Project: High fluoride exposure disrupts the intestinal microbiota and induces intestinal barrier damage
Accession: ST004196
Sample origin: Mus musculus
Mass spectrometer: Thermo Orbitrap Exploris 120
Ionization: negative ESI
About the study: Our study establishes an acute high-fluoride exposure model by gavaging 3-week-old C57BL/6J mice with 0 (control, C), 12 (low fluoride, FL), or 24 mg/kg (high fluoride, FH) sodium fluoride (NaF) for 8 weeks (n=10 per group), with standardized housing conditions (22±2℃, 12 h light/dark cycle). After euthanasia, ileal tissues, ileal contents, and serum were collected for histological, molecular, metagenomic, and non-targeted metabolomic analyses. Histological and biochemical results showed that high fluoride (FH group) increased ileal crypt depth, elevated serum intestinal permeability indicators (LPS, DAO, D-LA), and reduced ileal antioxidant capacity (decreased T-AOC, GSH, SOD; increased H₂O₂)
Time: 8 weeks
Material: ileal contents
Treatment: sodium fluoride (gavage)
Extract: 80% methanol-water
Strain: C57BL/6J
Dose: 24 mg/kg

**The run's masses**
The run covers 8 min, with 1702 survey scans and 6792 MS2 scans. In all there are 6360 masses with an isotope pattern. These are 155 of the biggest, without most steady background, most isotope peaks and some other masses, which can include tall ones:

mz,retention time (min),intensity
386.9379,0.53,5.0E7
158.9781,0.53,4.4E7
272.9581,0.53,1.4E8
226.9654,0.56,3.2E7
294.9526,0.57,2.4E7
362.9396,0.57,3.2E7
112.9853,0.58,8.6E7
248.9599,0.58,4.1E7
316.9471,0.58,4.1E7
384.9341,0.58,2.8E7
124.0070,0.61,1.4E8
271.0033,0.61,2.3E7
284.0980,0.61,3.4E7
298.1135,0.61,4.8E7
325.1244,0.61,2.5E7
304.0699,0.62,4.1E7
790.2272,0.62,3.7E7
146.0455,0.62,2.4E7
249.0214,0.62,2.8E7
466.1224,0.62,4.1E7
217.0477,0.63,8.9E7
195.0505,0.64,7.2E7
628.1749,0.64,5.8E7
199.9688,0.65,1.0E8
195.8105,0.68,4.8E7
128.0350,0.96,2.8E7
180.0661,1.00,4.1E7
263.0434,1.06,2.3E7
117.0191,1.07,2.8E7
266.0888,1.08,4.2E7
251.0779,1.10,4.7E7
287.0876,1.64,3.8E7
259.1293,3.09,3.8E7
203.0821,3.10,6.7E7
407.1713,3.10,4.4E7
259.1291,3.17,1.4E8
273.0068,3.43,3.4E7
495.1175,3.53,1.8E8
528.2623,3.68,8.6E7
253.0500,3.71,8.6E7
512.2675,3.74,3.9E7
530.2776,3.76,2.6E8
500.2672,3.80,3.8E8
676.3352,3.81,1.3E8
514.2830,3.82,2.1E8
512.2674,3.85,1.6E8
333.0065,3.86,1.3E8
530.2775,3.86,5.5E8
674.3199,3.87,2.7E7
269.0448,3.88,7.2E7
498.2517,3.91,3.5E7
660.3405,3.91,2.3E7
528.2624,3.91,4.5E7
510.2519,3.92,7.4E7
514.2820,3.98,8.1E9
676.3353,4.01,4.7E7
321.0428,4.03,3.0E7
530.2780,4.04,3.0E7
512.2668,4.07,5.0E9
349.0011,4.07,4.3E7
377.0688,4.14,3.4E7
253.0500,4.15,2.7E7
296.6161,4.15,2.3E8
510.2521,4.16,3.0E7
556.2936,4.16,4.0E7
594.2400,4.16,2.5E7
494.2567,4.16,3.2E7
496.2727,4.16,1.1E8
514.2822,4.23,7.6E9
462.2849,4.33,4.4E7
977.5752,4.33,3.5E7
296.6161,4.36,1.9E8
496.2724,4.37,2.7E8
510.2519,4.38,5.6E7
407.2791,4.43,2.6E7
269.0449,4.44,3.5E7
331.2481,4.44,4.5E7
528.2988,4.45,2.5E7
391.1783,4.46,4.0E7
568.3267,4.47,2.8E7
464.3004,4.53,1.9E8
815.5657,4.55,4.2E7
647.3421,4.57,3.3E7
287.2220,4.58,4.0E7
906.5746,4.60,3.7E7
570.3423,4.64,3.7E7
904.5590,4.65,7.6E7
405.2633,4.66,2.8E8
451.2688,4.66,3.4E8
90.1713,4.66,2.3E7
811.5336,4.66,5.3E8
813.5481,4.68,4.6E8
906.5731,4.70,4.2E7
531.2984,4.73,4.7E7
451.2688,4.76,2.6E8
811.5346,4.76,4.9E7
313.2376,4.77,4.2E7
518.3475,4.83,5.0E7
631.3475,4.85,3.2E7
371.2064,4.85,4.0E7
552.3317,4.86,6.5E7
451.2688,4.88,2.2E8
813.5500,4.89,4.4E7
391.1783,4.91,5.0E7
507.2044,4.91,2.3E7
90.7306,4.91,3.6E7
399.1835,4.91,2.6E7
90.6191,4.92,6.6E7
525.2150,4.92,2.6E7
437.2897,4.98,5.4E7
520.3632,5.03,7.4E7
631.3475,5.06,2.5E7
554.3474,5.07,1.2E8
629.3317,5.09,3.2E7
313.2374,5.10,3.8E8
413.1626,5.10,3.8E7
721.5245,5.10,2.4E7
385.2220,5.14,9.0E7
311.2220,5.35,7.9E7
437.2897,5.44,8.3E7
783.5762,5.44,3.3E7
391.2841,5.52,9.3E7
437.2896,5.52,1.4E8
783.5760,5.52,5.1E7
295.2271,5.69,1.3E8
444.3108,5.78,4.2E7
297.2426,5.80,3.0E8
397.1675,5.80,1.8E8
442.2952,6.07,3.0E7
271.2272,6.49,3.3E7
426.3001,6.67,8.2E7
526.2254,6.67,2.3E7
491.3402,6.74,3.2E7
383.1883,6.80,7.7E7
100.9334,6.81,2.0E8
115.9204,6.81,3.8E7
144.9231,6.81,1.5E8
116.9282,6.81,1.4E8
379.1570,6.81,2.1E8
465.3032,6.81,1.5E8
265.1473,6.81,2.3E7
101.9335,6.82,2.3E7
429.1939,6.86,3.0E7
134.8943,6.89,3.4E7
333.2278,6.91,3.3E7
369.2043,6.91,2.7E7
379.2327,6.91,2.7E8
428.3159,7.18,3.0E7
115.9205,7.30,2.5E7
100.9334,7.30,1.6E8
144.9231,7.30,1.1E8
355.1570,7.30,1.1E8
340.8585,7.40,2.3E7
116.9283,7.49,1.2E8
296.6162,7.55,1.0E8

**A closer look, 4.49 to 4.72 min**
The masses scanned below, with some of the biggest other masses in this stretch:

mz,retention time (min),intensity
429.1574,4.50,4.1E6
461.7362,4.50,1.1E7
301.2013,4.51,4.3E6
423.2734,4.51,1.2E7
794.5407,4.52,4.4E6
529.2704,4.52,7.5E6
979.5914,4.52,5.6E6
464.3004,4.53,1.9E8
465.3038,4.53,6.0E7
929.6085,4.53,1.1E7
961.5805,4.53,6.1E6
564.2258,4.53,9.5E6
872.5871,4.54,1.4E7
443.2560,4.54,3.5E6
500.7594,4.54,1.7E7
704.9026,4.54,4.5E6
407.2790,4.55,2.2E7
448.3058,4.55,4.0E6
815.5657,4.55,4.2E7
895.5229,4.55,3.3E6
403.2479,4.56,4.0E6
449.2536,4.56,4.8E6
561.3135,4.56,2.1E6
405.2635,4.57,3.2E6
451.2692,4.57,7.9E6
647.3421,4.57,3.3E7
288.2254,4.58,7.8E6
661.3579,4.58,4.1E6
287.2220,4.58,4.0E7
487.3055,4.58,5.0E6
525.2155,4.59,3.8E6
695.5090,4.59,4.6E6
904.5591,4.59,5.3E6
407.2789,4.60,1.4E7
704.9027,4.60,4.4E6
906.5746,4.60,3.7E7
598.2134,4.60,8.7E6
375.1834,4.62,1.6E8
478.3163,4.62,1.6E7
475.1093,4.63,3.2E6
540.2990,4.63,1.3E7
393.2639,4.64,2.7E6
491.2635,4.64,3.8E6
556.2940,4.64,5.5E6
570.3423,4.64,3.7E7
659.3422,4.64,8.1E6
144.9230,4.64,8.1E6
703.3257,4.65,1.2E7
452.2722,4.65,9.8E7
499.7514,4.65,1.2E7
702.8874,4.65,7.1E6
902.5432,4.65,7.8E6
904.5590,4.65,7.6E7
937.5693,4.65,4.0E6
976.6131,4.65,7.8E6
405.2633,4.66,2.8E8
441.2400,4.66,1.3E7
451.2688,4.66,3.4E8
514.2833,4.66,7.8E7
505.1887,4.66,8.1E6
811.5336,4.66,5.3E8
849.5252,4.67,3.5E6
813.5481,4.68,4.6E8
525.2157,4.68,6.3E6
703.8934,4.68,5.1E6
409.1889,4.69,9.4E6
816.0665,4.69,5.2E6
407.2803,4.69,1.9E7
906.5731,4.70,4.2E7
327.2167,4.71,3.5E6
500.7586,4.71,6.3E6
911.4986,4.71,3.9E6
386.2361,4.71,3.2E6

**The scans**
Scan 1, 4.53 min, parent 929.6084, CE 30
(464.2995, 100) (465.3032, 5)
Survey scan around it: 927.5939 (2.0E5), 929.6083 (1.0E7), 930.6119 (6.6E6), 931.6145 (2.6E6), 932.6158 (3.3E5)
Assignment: Best ion formula, uncertain: C52H85N2O12-. Another ion of the same compound would help confirm this.
Peak assignments:
  464.2995: C26H42NO6-

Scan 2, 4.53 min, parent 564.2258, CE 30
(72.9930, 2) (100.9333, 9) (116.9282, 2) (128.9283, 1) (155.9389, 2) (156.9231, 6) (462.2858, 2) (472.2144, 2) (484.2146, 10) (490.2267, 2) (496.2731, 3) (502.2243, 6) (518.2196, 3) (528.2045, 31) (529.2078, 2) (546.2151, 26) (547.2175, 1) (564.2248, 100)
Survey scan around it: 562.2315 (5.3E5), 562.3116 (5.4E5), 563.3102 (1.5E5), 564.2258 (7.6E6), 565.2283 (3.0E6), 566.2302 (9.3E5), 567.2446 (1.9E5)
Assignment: Precursor loses H2O to 546.2151, 2 H2O to 528.2045, CH2O2 to 518.2196. Fragments with one fitting formula: 72.9930 C2HO3-. Candidate ion formulas, none certain: C28H38NO9S- 0.27; C31H35ClN3O5- 0.17.

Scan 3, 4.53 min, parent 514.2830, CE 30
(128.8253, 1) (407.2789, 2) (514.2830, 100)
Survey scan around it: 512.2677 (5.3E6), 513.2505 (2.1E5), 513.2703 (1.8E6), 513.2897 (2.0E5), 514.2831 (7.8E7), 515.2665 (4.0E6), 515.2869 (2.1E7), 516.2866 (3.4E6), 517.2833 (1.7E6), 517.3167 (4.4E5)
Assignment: Best ion formula, uncertain: C26H44NO7S-. A better scan would help confirm this.
Peak assignments:
  514.2830: C26H44NO7S- (precursor)
  407.2789: C24H39O5-

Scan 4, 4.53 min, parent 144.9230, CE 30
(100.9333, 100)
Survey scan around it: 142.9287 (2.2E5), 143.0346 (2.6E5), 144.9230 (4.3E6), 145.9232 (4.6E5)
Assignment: Likely inorganic or metal-containing ion. A better scan would help confirm this.

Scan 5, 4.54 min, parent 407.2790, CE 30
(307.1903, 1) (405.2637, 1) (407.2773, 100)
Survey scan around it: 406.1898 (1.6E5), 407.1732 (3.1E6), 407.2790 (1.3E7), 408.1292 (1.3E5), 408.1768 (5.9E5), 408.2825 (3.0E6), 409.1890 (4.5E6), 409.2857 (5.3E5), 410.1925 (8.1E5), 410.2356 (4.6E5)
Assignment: Composition C24H39O5-; not identified further. Possibly formed in the source.
Peak assignments:
  407.2773: C24H39O5- (precursor)
  307.1903: C18H27O4-

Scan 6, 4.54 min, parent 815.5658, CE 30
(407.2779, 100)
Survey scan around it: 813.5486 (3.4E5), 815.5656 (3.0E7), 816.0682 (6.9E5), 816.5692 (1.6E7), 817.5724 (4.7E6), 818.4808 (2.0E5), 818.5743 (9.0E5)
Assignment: Comes out with scan 5, and the two masses fit one molecule, C24H40O5, as [M-H]- there and [2M-H]- here. So this ion is probably C48H79O10-.

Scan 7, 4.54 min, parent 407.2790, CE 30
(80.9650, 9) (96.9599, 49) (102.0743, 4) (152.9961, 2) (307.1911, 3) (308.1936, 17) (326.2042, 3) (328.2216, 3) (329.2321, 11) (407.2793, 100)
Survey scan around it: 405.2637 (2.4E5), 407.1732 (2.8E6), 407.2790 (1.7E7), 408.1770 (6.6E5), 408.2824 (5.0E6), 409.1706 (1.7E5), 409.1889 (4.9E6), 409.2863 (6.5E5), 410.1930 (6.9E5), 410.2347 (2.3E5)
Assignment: Composition C24H39O5-; not identified further. A better scan would help confirm this.

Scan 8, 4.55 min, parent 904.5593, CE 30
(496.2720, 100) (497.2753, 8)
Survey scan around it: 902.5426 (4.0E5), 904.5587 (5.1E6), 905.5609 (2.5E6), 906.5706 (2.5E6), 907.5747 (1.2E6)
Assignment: Best ion formula, uncertain: C50H82NO11S-.
Peak assignments:
  496.2720: C26H42NO6S-
Possible structures for C50H83NO11S [M-H]- (probability):
  CC(CCC(=O)OC1CCC2(C)C(C1)CC(O)C1C2CC(O)C2(C)C(C(C)CCC(=O)NCCS(=O)(=O)O)CCC12)C1CCC2C3C(O)CC4CC(O)CCC4(C)C3CC(O)C12C (0.18)
  CC(CCC(=O)NCCS(=O)(=O)OC1CCC2(C)C(C1)CC(O)C1C2CC(O)C2(C)C(C(C)CCC(=O)O)CCC12)C1CCC2C3C(O)CC4CC(O)CCC4(C)C3CC(O)C12C (0.06)
  not listed (0.76)

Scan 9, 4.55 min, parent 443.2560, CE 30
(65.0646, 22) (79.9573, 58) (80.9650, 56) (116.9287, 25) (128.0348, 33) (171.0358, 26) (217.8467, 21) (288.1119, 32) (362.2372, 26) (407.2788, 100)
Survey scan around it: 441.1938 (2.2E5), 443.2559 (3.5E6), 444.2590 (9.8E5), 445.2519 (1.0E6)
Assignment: Elutes with scan 5, and the two masses fit one molecule, C24H40O5, as [M-H]- there and [M+Cl]- here. [M+Cl]- of C24H40O5; best candidate, uncertain: cholic acid, CC(CCC(=O)O)C1CCC2C3C(O)CC4CC(O)CCC4(C)C3CC(O)C12C.

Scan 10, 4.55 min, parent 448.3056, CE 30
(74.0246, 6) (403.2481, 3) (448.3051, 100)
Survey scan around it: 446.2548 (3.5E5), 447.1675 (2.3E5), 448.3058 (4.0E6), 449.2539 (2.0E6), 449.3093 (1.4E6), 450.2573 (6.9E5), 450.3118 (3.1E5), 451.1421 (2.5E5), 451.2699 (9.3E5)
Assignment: Best ion formula, uncertain: C26H42NO5-. Another ion of the same compound would help confirm this.
Peak assignments:
  448.3051: C26H42NO5- (precursor)
  403.2481: C24H35O5-
  74.0246: C2H4NO2-

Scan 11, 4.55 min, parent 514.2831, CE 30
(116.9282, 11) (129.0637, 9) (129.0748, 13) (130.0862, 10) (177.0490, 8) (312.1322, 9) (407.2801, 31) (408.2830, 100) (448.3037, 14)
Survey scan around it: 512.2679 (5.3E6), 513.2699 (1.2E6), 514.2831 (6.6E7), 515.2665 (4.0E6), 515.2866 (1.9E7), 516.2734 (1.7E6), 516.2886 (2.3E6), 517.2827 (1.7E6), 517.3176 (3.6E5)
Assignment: Best ion formula, uncertain: C26H44NO7S-. A better scan would help confirm this.

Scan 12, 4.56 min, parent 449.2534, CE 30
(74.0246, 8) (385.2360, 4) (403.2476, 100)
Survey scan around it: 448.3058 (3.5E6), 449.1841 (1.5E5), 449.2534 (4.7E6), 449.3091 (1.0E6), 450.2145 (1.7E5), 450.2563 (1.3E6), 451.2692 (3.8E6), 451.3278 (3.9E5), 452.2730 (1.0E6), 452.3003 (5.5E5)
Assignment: Composition C25H37O7-; not identified further.
Peak assignments:
  403.2476: C24H35O5-

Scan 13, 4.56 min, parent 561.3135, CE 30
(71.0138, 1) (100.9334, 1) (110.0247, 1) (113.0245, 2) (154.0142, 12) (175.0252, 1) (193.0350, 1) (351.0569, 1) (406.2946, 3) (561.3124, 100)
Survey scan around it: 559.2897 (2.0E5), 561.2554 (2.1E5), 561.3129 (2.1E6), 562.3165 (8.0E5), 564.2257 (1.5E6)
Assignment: Fragments with one fitting formula: 154.0142 C6H4NO4-, 113.0245 C5H5O3-, 110.0247 C5H4NO2-.

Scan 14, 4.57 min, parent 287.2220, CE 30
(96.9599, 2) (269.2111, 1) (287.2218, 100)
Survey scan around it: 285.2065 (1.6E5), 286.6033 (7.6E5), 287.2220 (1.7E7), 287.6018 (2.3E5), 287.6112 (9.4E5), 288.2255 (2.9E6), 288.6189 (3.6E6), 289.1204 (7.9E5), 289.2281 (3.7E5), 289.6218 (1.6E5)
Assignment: Composition C16H31O4-; not identified further.

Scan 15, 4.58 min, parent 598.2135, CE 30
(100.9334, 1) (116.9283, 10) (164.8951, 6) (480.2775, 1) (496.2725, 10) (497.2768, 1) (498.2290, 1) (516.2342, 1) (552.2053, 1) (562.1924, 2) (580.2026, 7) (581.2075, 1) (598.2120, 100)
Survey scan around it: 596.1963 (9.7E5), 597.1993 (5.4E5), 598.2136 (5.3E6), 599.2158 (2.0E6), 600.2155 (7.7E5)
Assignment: Precursor loses H2O to 580.2026, 2 H2O to 562.1924.

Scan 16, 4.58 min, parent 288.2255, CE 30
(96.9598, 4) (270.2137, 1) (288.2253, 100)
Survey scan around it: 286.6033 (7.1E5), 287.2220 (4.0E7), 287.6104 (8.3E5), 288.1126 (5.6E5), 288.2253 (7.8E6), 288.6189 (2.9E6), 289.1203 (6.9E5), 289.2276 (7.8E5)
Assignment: Composition C16H31O4-; not identified further. What was isolated is the M+1 isotope of that ion.

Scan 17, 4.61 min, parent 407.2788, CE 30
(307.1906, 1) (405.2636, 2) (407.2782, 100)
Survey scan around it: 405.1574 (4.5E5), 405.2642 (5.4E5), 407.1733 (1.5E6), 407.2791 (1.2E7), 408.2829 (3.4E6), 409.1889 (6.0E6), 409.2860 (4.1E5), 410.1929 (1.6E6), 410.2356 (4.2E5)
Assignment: Composition C24H39O5-; not identified further. Possibly formed in the source.

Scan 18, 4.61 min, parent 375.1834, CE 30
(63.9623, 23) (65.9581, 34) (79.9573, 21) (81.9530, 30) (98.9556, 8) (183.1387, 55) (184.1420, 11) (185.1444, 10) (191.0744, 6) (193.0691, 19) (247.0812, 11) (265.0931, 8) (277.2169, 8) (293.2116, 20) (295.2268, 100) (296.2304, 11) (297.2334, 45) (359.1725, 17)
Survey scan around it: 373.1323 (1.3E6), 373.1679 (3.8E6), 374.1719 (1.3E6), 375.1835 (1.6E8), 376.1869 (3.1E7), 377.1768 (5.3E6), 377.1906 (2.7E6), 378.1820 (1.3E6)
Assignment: Best ion formula, uncertain: C18H31O6S-. Another ion of the same compound would help confirm this.
Peak assignments:
  295.2268: C18H31O3-
  293.2116: C18H29O3-
  277.2169: C18H29O2-
  193.0691: C11H13OS-
  191.0744: C8H15O3S-
  183.1387: C11H19O2-

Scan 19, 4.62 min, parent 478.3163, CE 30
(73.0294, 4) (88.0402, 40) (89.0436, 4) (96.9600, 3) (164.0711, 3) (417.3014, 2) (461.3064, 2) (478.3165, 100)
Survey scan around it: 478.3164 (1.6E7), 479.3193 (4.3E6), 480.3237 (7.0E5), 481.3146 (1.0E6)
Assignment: Tentatively Ala-CA, CC(NC(=O)CCC(C)C1CCC2C3C(O)CC4CC(O)CCC4(C)C3CC(O)C12C)C(=O)O or a related isomer (C27H45NO6, [M-H]-).
Peak assignments:
  478.3165: C27H44NO6- (precursor)
  164.0711: C9H10NO2-
  88.0402: C3H6NO2-
  73.0294: C3H5O2-

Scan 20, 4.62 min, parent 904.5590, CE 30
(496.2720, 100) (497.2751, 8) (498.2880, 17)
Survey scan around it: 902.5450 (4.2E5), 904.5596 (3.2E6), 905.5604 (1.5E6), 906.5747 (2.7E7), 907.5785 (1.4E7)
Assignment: Best ion formula, uncertain: C50H82NO11S-.
Peak assignments:
  498.2880: C26H44NO6S-
  496.2720: C26H42NO6S-
Possible structures for C50H83NO11S [M-H]- (probability):
  CC(CCC(=O)OC1CCC2(C)C(C1)CC(O)C1C2CC(O)C2(C)C(C(C)CCC(=O)NCCS(=O)(=O)O)CCC12)C1CCC2C3C(O)CC4CC(O)CCC4(C)C3CC(O)C12C (0.18)
  CC(CCC(=O)NCCS(=O)(=O)OC1CCC2(C)C(C1)CC(O)C1C2CC(O)C2(C)C(C(C)CCC(=O)O)CCC12)C1CCC2C3C(O)CC4CC(O)CCC4(C)C3CC(O)C12C (0.06)
  not listed (0.76)

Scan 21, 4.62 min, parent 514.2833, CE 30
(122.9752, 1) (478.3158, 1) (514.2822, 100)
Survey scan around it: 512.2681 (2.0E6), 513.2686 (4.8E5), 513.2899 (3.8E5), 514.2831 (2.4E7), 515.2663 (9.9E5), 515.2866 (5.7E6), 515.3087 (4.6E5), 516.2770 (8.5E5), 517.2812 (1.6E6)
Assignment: Best ion formula, uncertain: C26H44NO7S-. Possibly formed in the source.

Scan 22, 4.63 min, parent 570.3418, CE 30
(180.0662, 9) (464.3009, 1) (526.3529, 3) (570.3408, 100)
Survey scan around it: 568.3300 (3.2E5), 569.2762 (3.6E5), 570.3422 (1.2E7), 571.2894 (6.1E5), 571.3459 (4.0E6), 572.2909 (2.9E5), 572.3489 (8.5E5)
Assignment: Likely Tyr-CA, CC(CCC(=O)NC(Cc1ccc(O)cc1)C(=O)O)C1CCC2C3C(O)CC4CC(O)CCC4(C)C3CC(O)C12C or a close isomer (C33H49NO7, [M-H]-).
Peak assignments:
  570.3408: C33H48NO7- (precursor)
  526.3529: C32H48NO5-
  464.3009: C26H42NO6-
  180.0662: C9H10NO3-
Possible structures for C33H49NO7 [M-H]- (probability):
  Tyr-CA, CC(CCC(=O)NC(Cc1ccc(O)cc1)C(=O)O)C1CCC2C3C(O)CC4CC(O)CCC4(C)C3CC(O)C12C (0.10)
  Tyr-aMCA, CC(CCC(=O)NC(Cc1ccc(O)cc1)C(=O)O)C1CCC2C3C(O)C(O)C4CC(O)CCC4(C)C3CCC12C (in silico) (0.05)
  CC(CCC(=O)NC(Cc1ccc(O)cc1)C(=O)O)C1C(O)CC2C3C(O)CC4CC(O)CCC4(C)C3CCC21C (in silico) (0.03)
  not listed (0.82)

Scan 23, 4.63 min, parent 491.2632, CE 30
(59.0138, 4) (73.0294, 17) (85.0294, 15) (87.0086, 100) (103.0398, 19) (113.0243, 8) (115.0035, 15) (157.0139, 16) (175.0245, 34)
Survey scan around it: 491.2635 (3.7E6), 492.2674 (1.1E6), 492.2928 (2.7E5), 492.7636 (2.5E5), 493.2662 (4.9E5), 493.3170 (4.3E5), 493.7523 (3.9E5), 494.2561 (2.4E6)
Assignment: Candidate ion formulas, none certain: C27H39O8- 0.72. Top candidate: [M-H]- of C27H40O8. Under C27H39O8-: peaks explained: 175.0245 C6H7O6-, 157.0139 C6H5O5-, 115.0035 C4H3O4-, 113.0243 C5H5O3-, 103.0398 C4H7O3-, 87.0086 C3H3O3-, 85.0294 C4H5O2-, 73.0294 C3H5O2-, 59.0138 C2H3O2-.

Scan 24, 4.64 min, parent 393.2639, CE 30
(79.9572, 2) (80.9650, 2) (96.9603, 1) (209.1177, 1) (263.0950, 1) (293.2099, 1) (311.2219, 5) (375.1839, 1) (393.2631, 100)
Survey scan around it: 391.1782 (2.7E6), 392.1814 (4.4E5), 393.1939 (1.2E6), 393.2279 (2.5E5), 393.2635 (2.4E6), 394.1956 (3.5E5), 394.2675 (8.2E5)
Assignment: Best ion formula, uncertain: C23H37O5-. A better scan would help confirm this.

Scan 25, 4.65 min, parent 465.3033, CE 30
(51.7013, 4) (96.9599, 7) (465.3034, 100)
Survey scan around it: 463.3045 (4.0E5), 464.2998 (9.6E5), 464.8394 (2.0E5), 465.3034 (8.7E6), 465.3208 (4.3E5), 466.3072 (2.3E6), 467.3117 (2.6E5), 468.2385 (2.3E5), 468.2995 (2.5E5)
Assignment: Likely cholesterol sulfate, CC(C)CCCC(C)C1CCC2C3CC=C4CC(OS(=O)(=O)O)CCC4(C)C3CCC12C or a close isomer (C27H46O4S, [M-H]-). Class: Steroids and steroid derivatives. A better scan would help confirm this.
Peak assignments:
  465.3034: C27H45O4S- (precursor)
  96.9599: HO4S-
Possible structures for C27H46O4S [M-H]- (probability):
  cholesterol sulfate, CC(C)CCCC(C)C1CCC2C3CC=C4CC(OS(=O)(=O)O)CCC4(C)C3CCC12C (0.38)
  CC(CCC(C)(C)C)C1CCC2C3CC=C4CC(OS(=O)(=O)O)CCC4(C)C3CCC12C (0.04)
  CC(C)CCCC(C)C1CC2C3CC=C4CC(OS(=O)(=O)O)CCC4(C)C3CCC2(C)C1 (0.03)
  CC(C)CCCC(C)C1CCC2C3CC=C4CCCC(OS(=O)(=O)O)C4(C)C3CCC12C (0.03)
  not listed (0.52)

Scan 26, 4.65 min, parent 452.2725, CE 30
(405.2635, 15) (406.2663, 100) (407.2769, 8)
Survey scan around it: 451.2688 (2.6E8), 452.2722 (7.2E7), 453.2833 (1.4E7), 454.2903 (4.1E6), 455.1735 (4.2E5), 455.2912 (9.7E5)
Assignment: Composition C25H39O7-; not identified further. What was isolated is the M+1 isotope of that ion.

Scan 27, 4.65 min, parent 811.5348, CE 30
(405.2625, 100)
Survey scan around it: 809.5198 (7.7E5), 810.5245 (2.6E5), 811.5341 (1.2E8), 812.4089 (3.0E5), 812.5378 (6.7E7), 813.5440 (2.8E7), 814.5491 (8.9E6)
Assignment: Best ion formula, uncertain: C48H75O10-.

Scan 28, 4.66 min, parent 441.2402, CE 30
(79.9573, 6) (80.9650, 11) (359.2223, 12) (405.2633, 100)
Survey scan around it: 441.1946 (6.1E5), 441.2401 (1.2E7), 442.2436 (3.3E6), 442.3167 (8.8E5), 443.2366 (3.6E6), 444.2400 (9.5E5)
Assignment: Ion C24H38ClO5-, likely [M+Cl]- of C24H38O5; structure open.
Peak assignments:
  405.2633: C24H37O5-
  359.2223: C22H31O4-
Possible structures for C24H38O5 [M+Cl]- (probability):
  3-Dehydrocholic acid, CC(CCC(=O)O)C1CCC2C3C(O)CC4CC(=O)CCC4(C)C3CC(O)C12C (0.20)
  not listed (0.80)

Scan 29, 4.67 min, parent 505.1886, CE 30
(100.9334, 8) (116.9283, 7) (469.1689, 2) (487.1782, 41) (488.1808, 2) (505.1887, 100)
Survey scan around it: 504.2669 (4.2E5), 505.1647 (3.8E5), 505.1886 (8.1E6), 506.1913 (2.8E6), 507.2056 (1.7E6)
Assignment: Precursor loses H2O to 487.1782. Candidate ion formulas, none certain: C24H27F2N4O6- 0.34.

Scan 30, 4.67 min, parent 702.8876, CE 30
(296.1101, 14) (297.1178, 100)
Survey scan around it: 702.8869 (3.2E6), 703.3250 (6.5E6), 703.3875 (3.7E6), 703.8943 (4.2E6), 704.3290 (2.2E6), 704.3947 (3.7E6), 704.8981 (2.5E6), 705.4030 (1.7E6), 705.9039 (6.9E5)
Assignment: Likely multiply charged ion. Another ion of the same compound would help confirm this. The spectrum may be mixed.

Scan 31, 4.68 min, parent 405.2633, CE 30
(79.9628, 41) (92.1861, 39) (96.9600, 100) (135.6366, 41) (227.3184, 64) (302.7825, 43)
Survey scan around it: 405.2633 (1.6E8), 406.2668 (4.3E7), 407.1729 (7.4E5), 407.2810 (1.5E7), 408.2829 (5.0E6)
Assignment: Comes out with scan 28, and the two masses fit one molecule, C24H38O5, as [M+Cl]- there and [M-H]- here. That would make the ion C24H37O5-.

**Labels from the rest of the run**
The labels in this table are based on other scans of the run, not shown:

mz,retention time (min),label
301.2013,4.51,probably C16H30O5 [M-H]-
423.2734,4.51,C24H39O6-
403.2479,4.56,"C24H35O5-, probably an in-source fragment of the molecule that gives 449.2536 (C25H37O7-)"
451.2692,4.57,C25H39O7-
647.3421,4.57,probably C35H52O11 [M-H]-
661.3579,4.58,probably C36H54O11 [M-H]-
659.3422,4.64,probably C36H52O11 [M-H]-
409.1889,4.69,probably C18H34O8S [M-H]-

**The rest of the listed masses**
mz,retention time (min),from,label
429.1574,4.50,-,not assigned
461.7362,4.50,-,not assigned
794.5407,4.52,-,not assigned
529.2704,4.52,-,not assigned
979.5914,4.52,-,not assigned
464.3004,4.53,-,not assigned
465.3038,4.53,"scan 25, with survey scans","probably an isotope peak of 464.3004, and not the ion that its scan alone suggests"
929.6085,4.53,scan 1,tentatively C52H85N2O12-
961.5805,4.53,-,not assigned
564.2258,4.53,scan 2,not assigned
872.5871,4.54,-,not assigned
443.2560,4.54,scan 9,"tentatively cholic acid, C24H40O5 [M+Cl]-"
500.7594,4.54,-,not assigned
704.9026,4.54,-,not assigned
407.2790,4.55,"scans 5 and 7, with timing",probably [M-H]- of the molecule that gives 443.2560 (tentatively cholic acid)
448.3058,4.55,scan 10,tentatively C26H42NO5-
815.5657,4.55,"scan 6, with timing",probably [2M-H]- of the molecule that gives 443.2560 (tentatively cholic acid)
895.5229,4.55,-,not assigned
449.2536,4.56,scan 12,C25H37O7-
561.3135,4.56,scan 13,not assigned
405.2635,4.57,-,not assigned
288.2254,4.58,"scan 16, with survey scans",probably an isotope peak of 287.2220
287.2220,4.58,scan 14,probably C16H31O4-
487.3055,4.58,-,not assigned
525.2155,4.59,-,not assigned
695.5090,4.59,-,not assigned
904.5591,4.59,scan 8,tentatively C50H82NO11S-
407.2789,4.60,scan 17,probably C24H39O5-
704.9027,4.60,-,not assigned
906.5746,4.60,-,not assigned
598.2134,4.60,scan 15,not assigned
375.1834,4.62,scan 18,tentatively C18H31O6S-
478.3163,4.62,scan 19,"tentatively Ala-CA or an isomer, C27H45NO6 [M-H]-"
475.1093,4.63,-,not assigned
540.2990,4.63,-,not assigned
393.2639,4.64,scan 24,tentatively C23H37O5-
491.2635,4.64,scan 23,not assigned
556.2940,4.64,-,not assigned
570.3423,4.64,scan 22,"likely Tyr-CA or an isomer, C33H49NO7 [M-H]-"
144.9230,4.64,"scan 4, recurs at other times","probably an inorganic or metal-containing ion (perhaps background, or a peak's tail)"
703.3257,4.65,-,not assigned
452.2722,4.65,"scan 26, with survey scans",probably an isotope peak of 451.2688
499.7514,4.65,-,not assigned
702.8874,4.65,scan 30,probably a multiply charged ion
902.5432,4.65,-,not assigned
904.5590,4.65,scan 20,tentatively C50H82NO11S-
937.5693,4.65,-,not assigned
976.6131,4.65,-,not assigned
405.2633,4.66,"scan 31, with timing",probably [M-H]- of the molecule that gives 441.2400 (C24H38O5)
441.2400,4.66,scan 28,probably C24H38O5 [M+Cl]-
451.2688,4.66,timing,probably [M+HCOO]- of the molecule that gives 441.2400 (C24H38O5)
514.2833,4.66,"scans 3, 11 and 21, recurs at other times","tentatively C26H44NO7S- (perhaps background, or a peak's tail)"
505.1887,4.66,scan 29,not assigned
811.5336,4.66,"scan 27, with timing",probably [2M-H]- of the molecule that gives 441.2400 (C24H38O5)
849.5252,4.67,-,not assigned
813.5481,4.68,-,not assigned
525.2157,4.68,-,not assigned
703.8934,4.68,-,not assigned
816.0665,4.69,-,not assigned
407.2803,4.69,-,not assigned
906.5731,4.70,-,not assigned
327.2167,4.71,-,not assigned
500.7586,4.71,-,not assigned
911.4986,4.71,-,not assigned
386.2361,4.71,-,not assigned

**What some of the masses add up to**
- At 4.54 min, 3 masses probably come from one molecule, tentatively cholic acid (C24H40O5): 443.2560 [M+Cl]-, 407.2790 [M-H]- and 815.5657 [2M-H]-.
- At 4.66 min, 4 masses probably come from one molecule, C24H38O5: 441.2400 [M+Cl]-, 405.2633 [M-H]-, 451.2688 [M+HCOO]- and 811.5336 [2M-H]-.